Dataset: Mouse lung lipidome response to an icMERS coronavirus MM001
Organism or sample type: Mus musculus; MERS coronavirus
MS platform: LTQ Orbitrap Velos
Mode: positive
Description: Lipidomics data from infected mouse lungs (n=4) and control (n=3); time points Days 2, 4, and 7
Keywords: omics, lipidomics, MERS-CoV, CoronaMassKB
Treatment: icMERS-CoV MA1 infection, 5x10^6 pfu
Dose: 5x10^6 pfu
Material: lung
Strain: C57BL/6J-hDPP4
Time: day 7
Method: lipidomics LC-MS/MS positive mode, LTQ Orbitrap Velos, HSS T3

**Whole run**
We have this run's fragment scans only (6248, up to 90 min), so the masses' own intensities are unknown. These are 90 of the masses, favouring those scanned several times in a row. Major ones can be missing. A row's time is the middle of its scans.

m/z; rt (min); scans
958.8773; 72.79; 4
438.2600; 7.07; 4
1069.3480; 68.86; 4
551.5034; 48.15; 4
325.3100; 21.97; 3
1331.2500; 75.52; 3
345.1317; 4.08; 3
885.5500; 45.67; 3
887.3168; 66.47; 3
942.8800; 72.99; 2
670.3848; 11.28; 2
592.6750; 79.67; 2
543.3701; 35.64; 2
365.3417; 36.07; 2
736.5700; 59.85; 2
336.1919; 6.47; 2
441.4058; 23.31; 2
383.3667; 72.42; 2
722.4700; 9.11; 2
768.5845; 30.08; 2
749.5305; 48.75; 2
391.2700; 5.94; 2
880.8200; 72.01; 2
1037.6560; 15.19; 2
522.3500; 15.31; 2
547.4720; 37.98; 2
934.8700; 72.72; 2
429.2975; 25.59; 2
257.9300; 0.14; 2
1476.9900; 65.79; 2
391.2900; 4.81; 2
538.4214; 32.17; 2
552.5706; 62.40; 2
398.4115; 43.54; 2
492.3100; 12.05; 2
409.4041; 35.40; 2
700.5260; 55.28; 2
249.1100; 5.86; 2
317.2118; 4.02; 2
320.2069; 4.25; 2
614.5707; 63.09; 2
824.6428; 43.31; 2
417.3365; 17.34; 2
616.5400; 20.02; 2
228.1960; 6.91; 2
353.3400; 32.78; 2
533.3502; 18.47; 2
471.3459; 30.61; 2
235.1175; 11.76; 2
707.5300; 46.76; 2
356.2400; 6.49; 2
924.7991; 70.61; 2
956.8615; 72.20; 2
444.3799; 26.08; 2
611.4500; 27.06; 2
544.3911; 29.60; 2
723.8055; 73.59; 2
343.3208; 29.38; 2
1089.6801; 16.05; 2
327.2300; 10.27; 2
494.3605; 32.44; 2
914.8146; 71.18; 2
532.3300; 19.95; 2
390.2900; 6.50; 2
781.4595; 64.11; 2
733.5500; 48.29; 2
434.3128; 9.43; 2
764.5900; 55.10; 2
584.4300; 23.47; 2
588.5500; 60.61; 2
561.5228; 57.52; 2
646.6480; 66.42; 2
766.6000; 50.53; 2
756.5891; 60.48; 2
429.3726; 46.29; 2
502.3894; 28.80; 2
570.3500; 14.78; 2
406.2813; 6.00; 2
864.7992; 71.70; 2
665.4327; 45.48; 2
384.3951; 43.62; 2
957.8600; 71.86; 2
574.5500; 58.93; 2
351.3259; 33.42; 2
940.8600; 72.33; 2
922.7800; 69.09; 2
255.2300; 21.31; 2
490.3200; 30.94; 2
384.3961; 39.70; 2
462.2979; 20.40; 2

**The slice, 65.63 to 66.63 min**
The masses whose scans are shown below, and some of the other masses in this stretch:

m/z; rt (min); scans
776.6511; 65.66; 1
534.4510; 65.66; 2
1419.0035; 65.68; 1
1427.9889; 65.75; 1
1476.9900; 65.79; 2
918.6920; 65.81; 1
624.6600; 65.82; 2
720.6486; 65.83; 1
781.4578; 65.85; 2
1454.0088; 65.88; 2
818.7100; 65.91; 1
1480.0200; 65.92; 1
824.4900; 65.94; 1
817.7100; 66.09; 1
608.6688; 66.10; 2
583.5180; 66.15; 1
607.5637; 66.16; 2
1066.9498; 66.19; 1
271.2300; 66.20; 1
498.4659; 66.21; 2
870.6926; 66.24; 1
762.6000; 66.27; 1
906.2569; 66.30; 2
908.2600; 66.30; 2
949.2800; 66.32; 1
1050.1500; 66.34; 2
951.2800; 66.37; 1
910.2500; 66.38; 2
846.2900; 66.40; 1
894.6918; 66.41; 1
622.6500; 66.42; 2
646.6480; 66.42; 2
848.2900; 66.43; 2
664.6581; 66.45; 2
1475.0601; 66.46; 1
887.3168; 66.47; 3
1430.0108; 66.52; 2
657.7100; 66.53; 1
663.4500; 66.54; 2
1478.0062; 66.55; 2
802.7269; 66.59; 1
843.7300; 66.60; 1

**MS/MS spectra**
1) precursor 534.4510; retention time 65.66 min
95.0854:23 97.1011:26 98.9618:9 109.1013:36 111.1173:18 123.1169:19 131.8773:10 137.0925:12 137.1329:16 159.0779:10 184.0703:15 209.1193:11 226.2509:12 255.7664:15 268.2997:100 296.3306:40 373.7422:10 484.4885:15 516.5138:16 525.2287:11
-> Tentative formulas, best first: C33H60NO4+, score 0.57. Assuming C33H60NO4+: fragments: 296.3306 C20H42N+, 268.2997 C18H38N+, 137.1329 C10H17+, 123.1169 C9H15+, 111.1173 C8H15+, 109.1013 C8H13+, 97.1011 C7H13+, 95.0854 C7H11+. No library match.

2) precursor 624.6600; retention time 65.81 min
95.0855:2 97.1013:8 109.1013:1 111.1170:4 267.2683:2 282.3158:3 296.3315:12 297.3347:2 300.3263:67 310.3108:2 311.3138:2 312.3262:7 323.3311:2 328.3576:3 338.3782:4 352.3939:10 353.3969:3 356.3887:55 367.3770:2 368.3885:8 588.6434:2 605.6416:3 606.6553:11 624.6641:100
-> By mass alone: 111.1170 C8H15+, 97.1013 C7H13+. Tentative formulas, best first: C41H86NO2+, score 0.31. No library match.

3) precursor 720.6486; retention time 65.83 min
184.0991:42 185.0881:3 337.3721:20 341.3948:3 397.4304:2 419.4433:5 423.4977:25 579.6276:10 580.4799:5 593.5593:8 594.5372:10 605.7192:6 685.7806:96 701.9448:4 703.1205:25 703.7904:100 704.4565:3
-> Ion formula probably C45H86NO5+. Some main peaks are unassigned, so the spectrum may be mixed.

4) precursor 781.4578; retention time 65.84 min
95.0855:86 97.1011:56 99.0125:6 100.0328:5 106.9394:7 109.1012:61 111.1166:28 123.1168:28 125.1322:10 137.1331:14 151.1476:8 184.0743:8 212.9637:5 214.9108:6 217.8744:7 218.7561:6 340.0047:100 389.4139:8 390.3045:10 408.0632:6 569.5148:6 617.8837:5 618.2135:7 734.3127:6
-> By mass alone: 137.1331 C10H17+, 125.1322 C9H17+, 123.1168 C9H15+, 111.1166 C8H15+, 109.1012 C8H13+, 97.1011 C7H13+, 95.0855 C7H11+. No formula scored well. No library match.

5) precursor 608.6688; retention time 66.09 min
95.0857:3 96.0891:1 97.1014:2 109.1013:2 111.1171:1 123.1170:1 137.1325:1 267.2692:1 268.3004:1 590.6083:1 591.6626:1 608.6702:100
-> Ion formula probably C41H86NO+.
Candidates for C41H85NO [M+H]+, with the chance of each: NCCCCCCCCCCCCCCCCCCCCCCCCCCCCCCCCCCCCCCCCCO (in silico): 15% | something else: 85%
Annotated peaks: 608.6702 precursor | 268.3004 C18H38N+ | 267.2692 C18H35O+ | 137.1325 C10H17+ | 123.1170 C9H15+ | 111.1171 C8H15+ | 109.1013 C8H13+ | 97.1014 C7H13+ | 95.0857 C7H11+

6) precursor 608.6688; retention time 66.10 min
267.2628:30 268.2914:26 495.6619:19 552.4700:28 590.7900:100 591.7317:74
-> Ion formula probably C41H86NO+. A better scan would help confirm this.

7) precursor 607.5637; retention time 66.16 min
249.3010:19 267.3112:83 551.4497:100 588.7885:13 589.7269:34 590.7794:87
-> Ion formula C39H75O4+; adduct and structure open. A better scan would help confirm this.

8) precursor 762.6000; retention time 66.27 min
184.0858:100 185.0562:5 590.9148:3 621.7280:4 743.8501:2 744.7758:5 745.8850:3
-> Ion formula probably C42H85NO8P+.
Annotated peaks: 185.0562 C5H14O5P+

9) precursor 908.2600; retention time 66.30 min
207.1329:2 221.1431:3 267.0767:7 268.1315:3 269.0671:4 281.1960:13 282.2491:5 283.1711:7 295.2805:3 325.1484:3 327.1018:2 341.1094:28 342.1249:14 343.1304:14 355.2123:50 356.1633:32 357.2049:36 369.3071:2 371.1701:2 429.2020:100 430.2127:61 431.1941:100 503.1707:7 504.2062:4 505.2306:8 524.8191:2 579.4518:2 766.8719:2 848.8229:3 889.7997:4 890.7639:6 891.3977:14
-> Reads as siloxane background ion. A better scan would help confirm this.

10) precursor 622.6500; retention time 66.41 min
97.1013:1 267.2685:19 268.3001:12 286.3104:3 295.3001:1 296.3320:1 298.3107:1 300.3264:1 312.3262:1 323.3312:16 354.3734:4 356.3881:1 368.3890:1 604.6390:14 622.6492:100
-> Likely formula C41H83NO2 ([M+H]+, ion C41H84NO2+). Likely class: Fatty Acyls.
Candidates for C41H83NO2 [M+H]+, with the chance of each: CCCCCCCCCCCCCCCCCCCCCCC(=O)NC(C)C(O)CCCCCCCCCCCCCCC (in silico): 19% | something else: 81%
Annotated peaks: 622.6492 precursor | 604.6390 C41H82NO+ loss of H2O | 356.3881 C23H50NO+ | 354.3734 C23H48NO+ | 323.3312 C22H43O+ | 300.3264 C19H42NO+ | 298.3107 C19H40NO+ | 295.3001 C20H39O+ | 286.3104 C18H40NO+ | 268.3001 C18H38N+ | 267.2685 C18H35O+

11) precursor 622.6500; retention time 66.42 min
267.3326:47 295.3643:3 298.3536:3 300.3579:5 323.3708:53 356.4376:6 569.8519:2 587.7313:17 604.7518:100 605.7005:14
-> Ion formula C41H84NO2+; adduct and structure open. A better scan would help confirm this.

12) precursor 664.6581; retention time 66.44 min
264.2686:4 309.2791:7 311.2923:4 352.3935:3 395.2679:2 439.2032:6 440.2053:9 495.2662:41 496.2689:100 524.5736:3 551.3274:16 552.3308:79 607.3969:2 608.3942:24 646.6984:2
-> Ion formula probably C43H86NO3+. Some main peaks are unassigned, so the spectrum may be mixed.

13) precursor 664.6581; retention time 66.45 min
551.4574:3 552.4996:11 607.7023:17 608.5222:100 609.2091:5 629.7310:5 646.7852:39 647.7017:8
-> Ion formula probably C43H86NO3+. This ion alone may not settle the call. Some main peaks are unassigned, so the spectrum may be mixed.

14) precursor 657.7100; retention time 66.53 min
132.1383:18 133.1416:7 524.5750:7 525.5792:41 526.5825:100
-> Reads as inorganic or metal-containing ion.

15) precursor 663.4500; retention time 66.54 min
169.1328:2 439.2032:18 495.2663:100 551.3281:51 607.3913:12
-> [M+H]+ of C42H63O4P, probably Tris(2,4-di-tert-butylphenyl)phosphate, CC(C)(C)c1ccc(OP(=O)(Oc2ccc(C(C)(C)C)cc2C(C)(C)C)Oc2ccc(C(C)(C)C)cc2C(C)(C)C)c(C(C)(C)C)c1. Likely class: Organic phosphoric acids and derivatives.
Candidates for C42H63O4P [M+H]+, with the chance of each: Tris(2,4-di-tert-butylphenyl)phosphate, CC(C)(C)c1ccc(OP(=O)(Oc2ccc(C(C)(C)C)cc2C(C)(C)C)Oc2ccc(C(C)(C)C)cc2C(C)(C)C)c(C(C)(C)C)c1: 80% | tris(3,5-ditert-butylphenyl) phosphate, CC(C)(C)c1cc(OP(=O)(Oc2cc(C(C)(C)C)cc(C(C)(C)C)c2)Oc2cc(C(C)(C)C)cc(C(C)(C)C)c2)cc(C(C)(C)C)c1: 4% | something else: 16%
Annotated peaks: 607.3913 C38H56O4P+ loss of C4H8 | 551.3281 C34H48O4P+ | 495.2663 C30H40O4P+ | 439.2032 C26H32O4P+

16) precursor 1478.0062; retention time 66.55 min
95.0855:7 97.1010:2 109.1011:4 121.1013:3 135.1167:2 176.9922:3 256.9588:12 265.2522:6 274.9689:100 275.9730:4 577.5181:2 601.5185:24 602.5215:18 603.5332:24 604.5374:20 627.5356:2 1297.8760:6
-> Tentatively the lipid CL 72:5 (C81H148O17P2, [M+Na]+).
Annotated peaks: 256.9588 C3H8NaO8P2+ | 95.0855 C7H11+

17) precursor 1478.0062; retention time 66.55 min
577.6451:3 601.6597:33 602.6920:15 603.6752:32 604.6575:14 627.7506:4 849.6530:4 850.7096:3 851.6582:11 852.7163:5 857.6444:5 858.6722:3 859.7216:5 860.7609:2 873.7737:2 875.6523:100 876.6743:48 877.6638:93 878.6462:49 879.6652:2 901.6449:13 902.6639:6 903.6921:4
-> Ion formula probably C81H148NaO17P2+. A better scan would help confirm this. Some main peaks are unassigned, so the spectrum may be mixed.

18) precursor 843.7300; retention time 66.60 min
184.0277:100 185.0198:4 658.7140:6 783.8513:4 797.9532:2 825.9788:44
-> Tentatively the lipid SM 44:0;O3 (C49H101N2O7P, [M+H-H2O]+).

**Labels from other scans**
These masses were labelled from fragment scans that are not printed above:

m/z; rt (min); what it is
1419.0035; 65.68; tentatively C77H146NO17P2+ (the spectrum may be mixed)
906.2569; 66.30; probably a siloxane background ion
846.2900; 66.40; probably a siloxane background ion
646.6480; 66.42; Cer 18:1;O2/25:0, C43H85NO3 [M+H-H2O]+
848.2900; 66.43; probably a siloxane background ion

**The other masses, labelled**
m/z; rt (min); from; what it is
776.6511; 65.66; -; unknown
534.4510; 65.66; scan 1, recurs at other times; unknown (perhaps background, or a peak's tail)
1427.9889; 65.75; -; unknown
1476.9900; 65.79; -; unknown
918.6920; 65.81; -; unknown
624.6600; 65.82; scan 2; unknown
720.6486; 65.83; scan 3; tentatively C45H86NO5+ (the spectrum may be mixed)
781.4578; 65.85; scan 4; unknown
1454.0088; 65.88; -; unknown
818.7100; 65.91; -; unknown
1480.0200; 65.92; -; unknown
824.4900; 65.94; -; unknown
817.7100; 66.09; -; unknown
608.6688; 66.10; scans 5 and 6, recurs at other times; tentatively C41H86NO+ (perhaps background, or a peak's tail)
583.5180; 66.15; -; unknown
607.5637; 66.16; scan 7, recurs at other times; probably C39H75O4+ (perhaps background, or a peak's tail)
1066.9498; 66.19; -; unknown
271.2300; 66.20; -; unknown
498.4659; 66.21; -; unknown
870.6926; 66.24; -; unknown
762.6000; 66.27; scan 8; tentatively C42H85NO8P+
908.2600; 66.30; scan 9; probably a siloxane background ion
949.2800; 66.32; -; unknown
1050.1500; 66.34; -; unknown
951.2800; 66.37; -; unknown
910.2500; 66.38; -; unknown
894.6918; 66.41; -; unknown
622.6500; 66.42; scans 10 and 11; probably C41H83NO2 [M+H]+
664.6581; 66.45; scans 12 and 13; tentatively C43H86NO3+ (the spectrum may be mixed)
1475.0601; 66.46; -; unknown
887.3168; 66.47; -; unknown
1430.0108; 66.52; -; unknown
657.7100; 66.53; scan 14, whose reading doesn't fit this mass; unknown
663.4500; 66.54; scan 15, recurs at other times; likely Tris(2,4-di-tert-butylphenyl)phosphate, C42H63O4P [M+H]+, usually a lab contaminant (perhaps background, or a peak's tail)
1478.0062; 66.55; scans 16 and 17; tentatively CL 72:5, C81H148O17P2 [M+Na]+
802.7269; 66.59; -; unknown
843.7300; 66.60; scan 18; tentatively SM 44:0;O3, C49H101N2O7P [M+H-H2O]+